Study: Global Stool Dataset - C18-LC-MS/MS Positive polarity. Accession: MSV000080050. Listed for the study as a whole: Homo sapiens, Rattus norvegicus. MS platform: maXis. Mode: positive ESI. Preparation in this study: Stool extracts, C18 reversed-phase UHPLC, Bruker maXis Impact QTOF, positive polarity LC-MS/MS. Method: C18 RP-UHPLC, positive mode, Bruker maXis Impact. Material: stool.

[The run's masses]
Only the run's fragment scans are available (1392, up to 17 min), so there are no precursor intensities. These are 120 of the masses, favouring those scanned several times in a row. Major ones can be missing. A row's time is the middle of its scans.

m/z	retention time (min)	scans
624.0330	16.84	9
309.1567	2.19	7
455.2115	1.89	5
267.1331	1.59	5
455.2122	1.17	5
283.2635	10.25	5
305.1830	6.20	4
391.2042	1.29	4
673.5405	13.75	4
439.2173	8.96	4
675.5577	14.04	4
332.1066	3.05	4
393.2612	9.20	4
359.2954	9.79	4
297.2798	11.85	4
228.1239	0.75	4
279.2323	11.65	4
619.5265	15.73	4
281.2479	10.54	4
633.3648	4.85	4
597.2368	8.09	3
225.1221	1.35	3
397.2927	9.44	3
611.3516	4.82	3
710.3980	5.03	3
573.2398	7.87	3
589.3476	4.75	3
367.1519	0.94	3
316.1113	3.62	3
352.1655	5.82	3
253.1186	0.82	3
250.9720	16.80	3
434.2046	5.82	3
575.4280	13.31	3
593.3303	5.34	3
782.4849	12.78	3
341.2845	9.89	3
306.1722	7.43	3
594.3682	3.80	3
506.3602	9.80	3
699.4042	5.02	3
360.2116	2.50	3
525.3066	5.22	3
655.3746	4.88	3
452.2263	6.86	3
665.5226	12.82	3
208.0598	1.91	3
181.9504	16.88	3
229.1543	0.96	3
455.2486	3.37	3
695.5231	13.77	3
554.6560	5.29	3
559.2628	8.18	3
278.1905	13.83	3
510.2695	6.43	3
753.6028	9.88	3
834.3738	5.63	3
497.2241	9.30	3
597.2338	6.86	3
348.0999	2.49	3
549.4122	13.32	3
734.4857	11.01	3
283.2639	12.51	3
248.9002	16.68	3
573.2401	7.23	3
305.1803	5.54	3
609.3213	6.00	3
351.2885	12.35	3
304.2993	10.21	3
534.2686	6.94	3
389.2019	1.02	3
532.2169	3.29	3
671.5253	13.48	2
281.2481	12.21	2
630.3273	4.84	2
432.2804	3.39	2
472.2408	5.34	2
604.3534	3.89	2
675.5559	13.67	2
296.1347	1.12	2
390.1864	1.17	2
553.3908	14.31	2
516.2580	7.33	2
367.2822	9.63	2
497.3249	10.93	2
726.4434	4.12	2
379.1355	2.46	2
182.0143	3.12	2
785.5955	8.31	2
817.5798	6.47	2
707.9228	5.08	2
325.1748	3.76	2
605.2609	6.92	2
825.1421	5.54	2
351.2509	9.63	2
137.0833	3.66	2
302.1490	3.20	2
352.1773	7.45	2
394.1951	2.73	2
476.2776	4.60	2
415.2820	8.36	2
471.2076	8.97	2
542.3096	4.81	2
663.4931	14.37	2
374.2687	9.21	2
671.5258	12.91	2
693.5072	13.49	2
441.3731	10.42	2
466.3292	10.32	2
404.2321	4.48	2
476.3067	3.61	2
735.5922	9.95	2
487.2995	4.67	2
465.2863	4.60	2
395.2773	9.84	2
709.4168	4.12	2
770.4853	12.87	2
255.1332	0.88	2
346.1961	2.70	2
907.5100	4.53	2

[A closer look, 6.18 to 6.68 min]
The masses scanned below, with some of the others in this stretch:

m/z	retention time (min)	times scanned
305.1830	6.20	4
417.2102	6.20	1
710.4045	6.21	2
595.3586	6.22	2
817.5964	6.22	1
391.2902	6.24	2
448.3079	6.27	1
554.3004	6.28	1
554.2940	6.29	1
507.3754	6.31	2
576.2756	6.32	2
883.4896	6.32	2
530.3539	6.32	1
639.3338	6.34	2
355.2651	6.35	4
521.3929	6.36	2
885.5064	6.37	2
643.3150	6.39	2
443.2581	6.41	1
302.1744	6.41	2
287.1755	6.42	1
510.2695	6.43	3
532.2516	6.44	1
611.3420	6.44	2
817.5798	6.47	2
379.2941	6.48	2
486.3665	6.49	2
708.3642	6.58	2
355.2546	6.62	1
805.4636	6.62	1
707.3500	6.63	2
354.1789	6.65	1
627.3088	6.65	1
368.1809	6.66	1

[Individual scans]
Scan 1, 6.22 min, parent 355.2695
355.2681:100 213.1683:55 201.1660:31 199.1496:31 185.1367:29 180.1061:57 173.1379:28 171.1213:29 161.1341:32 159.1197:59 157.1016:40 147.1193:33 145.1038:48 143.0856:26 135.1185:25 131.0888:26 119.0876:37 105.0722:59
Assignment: Low-mass fragments fit 143.0856 C11H11+.

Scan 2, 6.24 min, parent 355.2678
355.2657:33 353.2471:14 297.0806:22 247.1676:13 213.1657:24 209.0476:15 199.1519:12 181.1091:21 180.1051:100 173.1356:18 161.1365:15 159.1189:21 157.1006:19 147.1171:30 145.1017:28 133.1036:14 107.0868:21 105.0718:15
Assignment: Low-mass fragments fit 147.1171 C11H15+, 145.1017 C11H13+.

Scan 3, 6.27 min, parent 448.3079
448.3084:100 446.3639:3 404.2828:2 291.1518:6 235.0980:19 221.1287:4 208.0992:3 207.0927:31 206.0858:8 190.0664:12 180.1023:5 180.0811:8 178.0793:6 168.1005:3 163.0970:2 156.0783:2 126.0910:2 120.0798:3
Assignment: Ion formula probably C27H38N5O+. Confidence 0.58.
Annotated peaks:
- m/z 448.3084 C27H38N5O+ precursor
- m/z 404.2828 C25H34N5+ (loss of C2H4O)
- m/z 235.0980 C14H11N4+
- m/z 207.0927 C14H11N2+
- m/z 180.0811 C13H10N+
- m/z 168.1005 C7H12N4O+•
- m/z 163.0970 C8H11N4+
- m/z 126.0910 C7H12NO+
- m/z 120.0798 C8H10N+
Possible structures for C27H37N5O [M+H]+ (probability):
- CCCCCCC(=O)N(Cc1ccc(-c2ccccc2-c2nn[nH]n2)cc1)C(C)C(C)CC: 22%
- CCCCCC(=O)N(Cc1ccc(-c2ccccc2-c2nn[nH]n2)cc1)C(C)C(C)CCC: 14%
- CCCCC(=O)N(Cc1ccc(-c2ccccc2-c2nn[nH]n2)cc1)C(C(C)C)C(C)(C)C: 4%
- not listed: 60%

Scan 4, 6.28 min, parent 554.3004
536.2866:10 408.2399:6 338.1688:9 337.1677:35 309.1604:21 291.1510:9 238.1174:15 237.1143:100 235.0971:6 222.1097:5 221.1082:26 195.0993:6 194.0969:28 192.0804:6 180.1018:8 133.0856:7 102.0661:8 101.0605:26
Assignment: Low-mass fragments fit 101.0605 C5H9O2+.

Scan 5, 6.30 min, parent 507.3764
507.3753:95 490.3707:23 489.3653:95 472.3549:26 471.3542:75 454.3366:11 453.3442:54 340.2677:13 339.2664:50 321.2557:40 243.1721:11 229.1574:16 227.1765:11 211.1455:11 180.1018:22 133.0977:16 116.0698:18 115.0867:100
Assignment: Ion C29H51N2O5+, likely [M+H]+ of C29H50N2O5; structure open. Confidence 0.94. Likely class: Steroids and steroid derivatives.
Annotated peaks:
- m/z 507.3753 C29H51N2O5+ precursor
- m/z 489.3653 C29H49N2O4+ (loss of H2O)
- m/z 454.3366 C25H46N2O5+•
- m/z 229.1574 C16H21O+
- m/z 227.1765 C12H23N2O2+
- m/z 180.1018 C10H14NO2+
- m/z 133.0977 C5H13N2O2+
- m/z 116.0698 C5H10NO2+
- m/z 115.0867 C5H11N2O+
Possible structures for C29H50N2O5 [M+H]+ (probability):
- CC(CCC(=O)NC(CCCN)C(=O)O)C1CCC2C3C(O)CC4CCCCC4(C)C3CC(O)C12C (in silico): 5%
- Ornithine-DCA, CC(CCC(=O)NC(CCCN)C(=O)O)C1CCC2C3CCC4CC(O)CCC4(C)C3CC(O)C12C (in silico): 5%
- CC(CCC(=O)NCCCC(N)C(=O)O)C1CCC2C3CCC4CC(O)CCC4(C)C3CC(O)C12C (in silico): 3%
- not listed: 87%

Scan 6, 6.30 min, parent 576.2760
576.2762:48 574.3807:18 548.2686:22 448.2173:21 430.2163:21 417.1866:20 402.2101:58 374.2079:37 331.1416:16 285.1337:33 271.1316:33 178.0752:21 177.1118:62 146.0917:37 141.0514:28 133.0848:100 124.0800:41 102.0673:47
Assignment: Losses from the precursor: C6H10O4 to 430.2163. Low-mass fragments fit 146.0917 C5H12N3O2+.

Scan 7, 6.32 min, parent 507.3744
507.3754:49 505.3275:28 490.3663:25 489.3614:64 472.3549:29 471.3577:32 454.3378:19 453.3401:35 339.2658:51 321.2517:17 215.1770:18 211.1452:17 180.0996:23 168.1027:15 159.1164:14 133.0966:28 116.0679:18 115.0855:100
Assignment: Losses from the precursor: H2O to 489.3614, 3 H2O to 453.3401. Low-mass fragments fit 168.1027 C9H14NO2+, 159.1164 C12H15+, 133.0966 C5H13N2O2+, 115.0855 C5H11N2O+.

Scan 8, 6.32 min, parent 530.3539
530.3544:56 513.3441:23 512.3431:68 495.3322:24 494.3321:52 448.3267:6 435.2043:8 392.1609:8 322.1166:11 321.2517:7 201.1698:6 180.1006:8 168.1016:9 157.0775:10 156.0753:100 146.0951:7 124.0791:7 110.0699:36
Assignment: Losses from the precursor: H2O to 512.3431, 2 H2O to 494.3321.

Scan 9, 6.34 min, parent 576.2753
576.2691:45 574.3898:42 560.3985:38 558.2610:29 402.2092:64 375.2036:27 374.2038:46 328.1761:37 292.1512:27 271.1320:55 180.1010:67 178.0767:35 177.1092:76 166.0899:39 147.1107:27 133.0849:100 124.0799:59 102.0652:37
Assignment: Low-mass fragments fit 102.0652 C3H8N3O+.

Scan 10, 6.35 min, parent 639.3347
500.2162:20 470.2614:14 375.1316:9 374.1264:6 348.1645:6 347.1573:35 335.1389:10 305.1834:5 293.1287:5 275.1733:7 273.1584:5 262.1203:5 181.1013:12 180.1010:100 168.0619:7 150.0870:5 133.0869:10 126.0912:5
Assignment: Ion formula probably C34H47N4O8+. This scan alone may not settle the call. Confidence 0.67.
Annotated peaks:
- m/z 348.1645 C15H26NO8+
- m/z 335.1389 C20H19N2O3+
- m/z 293.1287 C18H17N2O2+
- m/z 275.1733 C16H23N2O2+
- m/z 273.1584 C16H21N2O2+
- m/z 181.1013 C14H13+
- m/z 180.1010 C10H14NO2+
- m/z 168.0619 C3H10N3O5+
- m/z 150.0870 C4H12N3O3+
- m/z 126.0912 C7H12NO+

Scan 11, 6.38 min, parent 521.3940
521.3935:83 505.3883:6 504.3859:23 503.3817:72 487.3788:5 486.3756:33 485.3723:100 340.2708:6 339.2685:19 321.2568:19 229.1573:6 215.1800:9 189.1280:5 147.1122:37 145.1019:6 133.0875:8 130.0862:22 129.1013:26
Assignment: Neutral formula C30H52N2O5 ([M+H]+); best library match Lys-DCA, SMILES CC(CCC(=O)NC(CCCCN)C(=O)O)C1CCC2C3CCC4CC(O)CCC4(C)C3CC(O)C12C. The isomer Lys-CDCA (CC(CCC(=O)NC(CCCCN)C(=O)O)C1CCC2C3C(O)CC4CC(O)CCC4(C)C3CCC12C) fits about as well.
Annotated peaks:
- m/z 521.3935 C30H53N2O5+ precursor
- m/z 503.3817 C30H51N2O4+ (loss of H2O)
- m/z 485.3723 C30H49N2O3+ (loss of 2 H2O)
- m/z 229.1573 C16H21O+
- m/z 215.1800 C16H23+
- m/z 147.1122 C6H15N2O2+
- m/z 130.0862 C6H12NO2+
- m/z 129.1013 C6H13N2O+

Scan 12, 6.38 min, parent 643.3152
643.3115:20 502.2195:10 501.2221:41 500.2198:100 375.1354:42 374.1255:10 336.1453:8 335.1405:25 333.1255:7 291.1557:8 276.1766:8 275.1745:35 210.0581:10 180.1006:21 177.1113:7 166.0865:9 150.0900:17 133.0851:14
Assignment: Candidate ion formulas, none certain: C33H47N4O7S+, score 0.09.

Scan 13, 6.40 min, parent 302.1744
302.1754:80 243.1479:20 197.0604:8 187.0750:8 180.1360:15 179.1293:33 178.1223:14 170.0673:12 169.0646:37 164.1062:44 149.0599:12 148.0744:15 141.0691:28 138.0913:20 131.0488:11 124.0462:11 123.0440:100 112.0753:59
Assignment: Ion C18H24NO3+, likely [M+H]+ of C18H23NO3; structure open. Confidence 0.87.
Annotated peaks:
- m/z 302.1754 C18H24NO3+ precursor
- m/z 187.0750 C12H11O2+
- m/z 179.1293 C11H17NO+•
- m/z 178.1223 C11H16NO+
- m/z 169.0646 C12H9O+
- m/z 164.1062 C10H14NO+
- m/z 149.0599 C9H9O2+
- m/z 141.0691 C11H9+
- m/z 138.0913 C8H12NO+
- m/z 131.0488 C9H7O+
- m/z 123.0440 C7H7O2+
- m/z 112.0753 C6H10NO+
Possible structures for C18H23NO3 [M+H]+ (probability):
- O=C(C=CC=CCCc1ccc(O)c(O)c1)N1CCCCC1 (in silico): 17%
- not listed: 83%

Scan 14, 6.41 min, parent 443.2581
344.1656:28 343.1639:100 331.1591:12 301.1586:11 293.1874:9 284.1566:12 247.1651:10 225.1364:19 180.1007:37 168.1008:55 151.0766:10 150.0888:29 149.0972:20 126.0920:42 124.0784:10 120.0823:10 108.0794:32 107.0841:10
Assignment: Low-mass fragments fit 126.0920 C7H12NO+.

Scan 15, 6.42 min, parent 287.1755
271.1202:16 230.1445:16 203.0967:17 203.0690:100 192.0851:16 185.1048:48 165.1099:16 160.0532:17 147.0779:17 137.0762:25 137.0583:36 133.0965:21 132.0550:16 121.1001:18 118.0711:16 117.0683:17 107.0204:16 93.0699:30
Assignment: Ion formula probably C17H23N2O2+. Some main peaks are unassigned, so the spectrum may be mixed.

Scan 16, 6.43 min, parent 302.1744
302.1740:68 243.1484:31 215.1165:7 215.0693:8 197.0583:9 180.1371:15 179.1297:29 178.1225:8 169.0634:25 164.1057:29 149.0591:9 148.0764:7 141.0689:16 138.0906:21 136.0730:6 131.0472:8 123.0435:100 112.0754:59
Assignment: Ion C18H24NO3+, likely [M+H]+ of C18H23NO3; structure open. Confidence 0.88.
Annotated peaks:
- m/z 302.1740 C18H24NO3+ precursor
- m/z 215.0693 C13H11O3+ (loss of C5H13N)
- m/z 180.1371 C11H18NO+
- m/z 179.1297 C11H17NO+•
- m/z 178.1225 C11H16NO+
- m/z 169.0634 C12H9O+
- m/z 149.0591 C9H9O2+
- m/z 148.0764 C9H10NO+
- m/z 141.0689 C11H9+
- m/z 138.0906 C8H12NO+
- m/z 123.0435 C7H7O2+
- m/z 112.0754 C6H10NO+
Possible structures for C18H23NO3 [M+H]+ (probability):
- O=C(C=CC=CCCc1ccc(O)c(O)c1)N1CCCCC1 (in silico): 17%
- not listed: 83%

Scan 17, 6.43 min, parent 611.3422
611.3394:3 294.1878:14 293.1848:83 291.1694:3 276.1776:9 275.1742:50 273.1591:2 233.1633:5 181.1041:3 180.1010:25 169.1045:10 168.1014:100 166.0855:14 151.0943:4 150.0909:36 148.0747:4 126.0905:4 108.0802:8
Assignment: Ion formula probably C33H47N4O7+. Confidence 0.85.
Annotated peaks:
- m/z 611.3394 C33H47N4O7+ precursor
- m/z 293.1848 C16H25N2O3+
- m/z 275.1742 C16H23N2O2+
- m/z 233.1633 C14H21N2O+
- m/z 180.1010 C10H14NO2+
- m/z 168.1014 C9H14NO2+
- m/z 166.0855 C9H12NO2+
- m/z 150.0909 C9H12NO+
- m/z 148.0747 C9H10NO+
- m/z 126.0905 C7H12NO+
- m/z 108.0802 C7H10N+

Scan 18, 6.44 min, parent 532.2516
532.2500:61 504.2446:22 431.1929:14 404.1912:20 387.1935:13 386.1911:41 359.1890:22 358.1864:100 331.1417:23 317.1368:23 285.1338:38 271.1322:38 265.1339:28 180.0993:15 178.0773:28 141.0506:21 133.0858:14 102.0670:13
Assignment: Losses from the precursor: C6H10O4 to 386.1911.

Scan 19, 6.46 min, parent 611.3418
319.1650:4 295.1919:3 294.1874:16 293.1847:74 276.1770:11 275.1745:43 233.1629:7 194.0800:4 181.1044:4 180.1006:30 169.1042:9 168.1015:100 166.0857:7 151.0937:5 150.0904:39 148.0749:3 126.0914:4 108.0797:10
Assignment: Ion formula probably C33H47N4O7+. Confidence 0.85.
Annotated peaks:
- m/z 293.1847 C16H25N2O3+
- m/z 275.1745 C16H23N2O2+
- m/z 168.1015 C9H14NO2+
- m/z 166.0857 C9H12NO2+
- m/z 150.0904 C9H12NO+
- m/z 126.0914 C7H12NO+
- m/z 108.0797 C7H10N+

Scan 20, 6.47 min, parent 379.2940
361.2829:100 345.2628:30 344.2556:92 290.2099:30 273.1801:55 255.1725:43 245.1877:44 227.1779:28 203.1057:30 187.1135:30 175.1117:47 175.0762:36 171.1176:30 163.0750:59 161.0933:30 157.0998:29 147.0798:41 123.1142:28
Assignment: Ion formula probably C22H39N2O3+. Confidence 0.54.
Annotated peaks:
- m/z 361.2829 C22H37N2O2+ (loss of H2O)
- m/z 344.2556 C22H34NO2+ (loss of H2O + NH3)
- m/z 290.2099 C18H28NO2+ (loss of C4H11NO)
- m/z 203.1057 C13H15O2+
- m/z 175.1117 C12H15O+
- m/z 175.0762 C11H11O2+
- m/z 171.1176 C13H15+
- m/z 163.0750 C10H11O2+
- m/z 147.0798 C10H11O+

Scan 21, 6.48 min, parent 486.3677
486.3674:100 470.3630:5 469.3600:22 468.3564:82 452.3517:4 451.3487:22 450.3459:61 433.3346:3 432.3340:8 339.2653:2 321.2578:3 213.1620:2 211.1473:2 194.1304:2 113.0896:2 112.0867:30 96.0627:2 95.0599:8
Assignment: Ion C29H48N3O3+, likely [M+H]+ of C29H47N3O3; structure open. Confidence 0.96. Likely class: Steroids and steroid derivatives.
Annotated peaks:
- m/z 486.3674 C29H48N3O3+ precursor
- m/z 468.3564 C29H46N3O2+ (loss of H2O)
- m/z 450.3459 C29H44N3O+ (loss of 2 H2O)
- m/z 112.0867 C5H10N3+
- m/z 95.0599 C5H7N2+
Possible structures for C29H47N3O3 [M+H]+ (probability):
- CC(CCC(=O)NCCc1cnc[nH]1)C1CCC2C3CC(O)C4CC(O)CCC4(C)C3CCC12C (in silico): 10%
- not listed: 90%

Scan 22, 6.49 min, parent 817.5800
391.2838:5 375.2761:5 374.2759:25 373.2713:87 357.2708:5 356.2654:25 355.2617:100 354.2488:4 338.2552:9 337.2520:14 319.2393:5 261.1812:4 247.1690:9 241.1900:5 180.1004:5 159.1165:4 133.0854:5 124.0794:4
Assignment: Ion formula probably C48H81O10+. Confidence 0.72.
Annotated peaks:
- m/z 391.2838 C24H39O4+
- m/z 373.2713 C24H37O3+
- m/z 355.2617 C24H35O2+
- m/z 337.2520 C24H33O+
- m/z 247.1690 C16H23O2+
- m/z 159.1165 C12H15+

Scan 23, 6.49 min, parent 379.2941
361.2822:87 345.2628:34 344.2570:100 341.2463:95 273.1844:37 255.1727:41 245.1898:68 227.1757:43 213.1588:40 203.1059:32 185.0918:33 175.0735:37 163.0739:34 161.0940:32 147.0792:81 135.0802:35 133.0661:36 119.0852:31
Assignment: Ion formula probably C22H39N2O3+. This scan alone may not settle the call. Confidence 0.71.
Annotated peaks:
- m/z 361.2822 C22H37N2O2+ (loss of H2O)
- m/z 344.2570 C22H34NO2+ (loss of H2O + NH3)
- m/z 245.1898 C17H25O+
- m/z 227.1757 C12H23N2O2+
- m/z 213.1588 C11H21N2O2+
- m/z 203.1059 C13H15O2+
- m/z 185.0918 C8H13N2O3+
- m/z 135.0802 C9H11O+
- m/z 119.0852 C9H11+

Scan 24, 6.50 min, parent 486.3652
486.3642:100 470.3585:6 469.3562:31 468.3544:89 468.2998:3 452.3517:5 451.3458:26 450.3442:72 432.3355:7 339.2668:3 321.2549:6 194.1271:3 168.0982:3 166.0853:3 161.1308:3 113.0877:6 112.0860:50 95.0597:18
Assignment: Losses from the precursor: H2O to 468.3544, 2 H2O to 450.3442. Low-mass fragments fit 112.0860 C5H10N3+, 95.0597 C5H7N2+. Candidate ion formulas, none certain: C24H48N5O5+, score 0.15.

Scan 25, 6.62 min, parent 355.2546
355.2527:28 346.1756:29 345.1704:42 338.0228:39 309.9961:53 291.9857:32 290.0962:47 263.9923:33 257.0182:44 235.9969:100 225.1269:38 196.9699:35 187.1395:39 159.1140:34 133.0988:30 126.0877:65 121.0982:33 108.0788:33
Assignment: No annotation.

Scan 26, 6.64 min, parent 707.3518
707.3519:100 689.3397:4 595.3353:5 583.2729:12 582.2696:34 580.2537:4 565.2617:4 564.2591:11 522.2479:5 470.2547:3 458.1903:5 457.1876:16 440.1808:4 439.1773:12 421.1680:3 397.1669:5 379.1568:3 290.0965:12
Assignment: Losses from the precursor: H2O to 689.3397. Candidate ion formulas, none certain: C37H52N2NaO10+, score 0.14.

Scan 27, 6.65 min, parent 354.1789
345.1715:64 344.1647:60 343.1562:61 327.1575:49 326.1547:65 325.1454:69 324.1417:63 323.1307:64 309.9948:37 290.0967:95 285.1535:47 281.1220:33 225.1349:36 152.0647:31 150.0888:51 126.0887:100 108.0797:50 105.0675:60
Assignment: Losses from the precursor: C5H7NO3 to 225.1349.

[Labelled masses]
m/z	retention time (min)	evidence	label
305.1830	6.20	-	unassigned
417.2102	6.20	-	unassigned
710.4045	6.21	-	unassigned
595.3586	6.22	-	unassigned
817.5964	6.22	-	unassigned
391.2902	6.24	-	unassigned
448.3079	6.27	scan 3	tentatively C27H38N5O+
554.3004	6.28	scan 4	unassigned
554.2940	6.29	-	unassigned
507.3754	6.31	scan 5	probably C29H50N2O5 [M+H]+
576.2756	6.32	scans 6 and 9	unassigned
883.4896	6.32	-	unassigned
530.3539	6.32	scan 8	unassigned
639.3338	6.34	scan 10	tentatively C34H47N4O8+
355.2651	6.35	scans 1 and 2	unassigned
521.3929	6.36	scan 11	putatively Lys-DCA or an isomer, C30H52N2O5 [M+H]+
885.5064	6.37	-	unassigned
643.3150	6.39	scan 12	unassigned
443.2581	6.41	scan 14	unassigned
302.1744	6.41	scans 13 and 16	probably C18H23NO3 [M+H]+
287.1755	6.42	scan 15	tentatively C17H23N2O2+ (the spectrum may be mixed)
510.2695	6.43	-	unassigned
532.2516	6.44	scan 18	unassigned
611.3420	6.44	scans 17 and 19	tentatively C33H47N4O7+
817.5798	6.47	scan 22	tentatively C48H81O10+
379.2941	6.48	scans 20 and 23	tentatively C22H39N2O3+
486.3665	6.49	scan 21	probably C29H47N3O3 [M+H]+
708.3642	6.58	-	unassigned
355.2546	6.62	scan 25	unassigned
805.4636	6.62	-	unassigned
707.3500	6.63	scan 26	unassigned
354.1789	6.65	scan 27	unassigned
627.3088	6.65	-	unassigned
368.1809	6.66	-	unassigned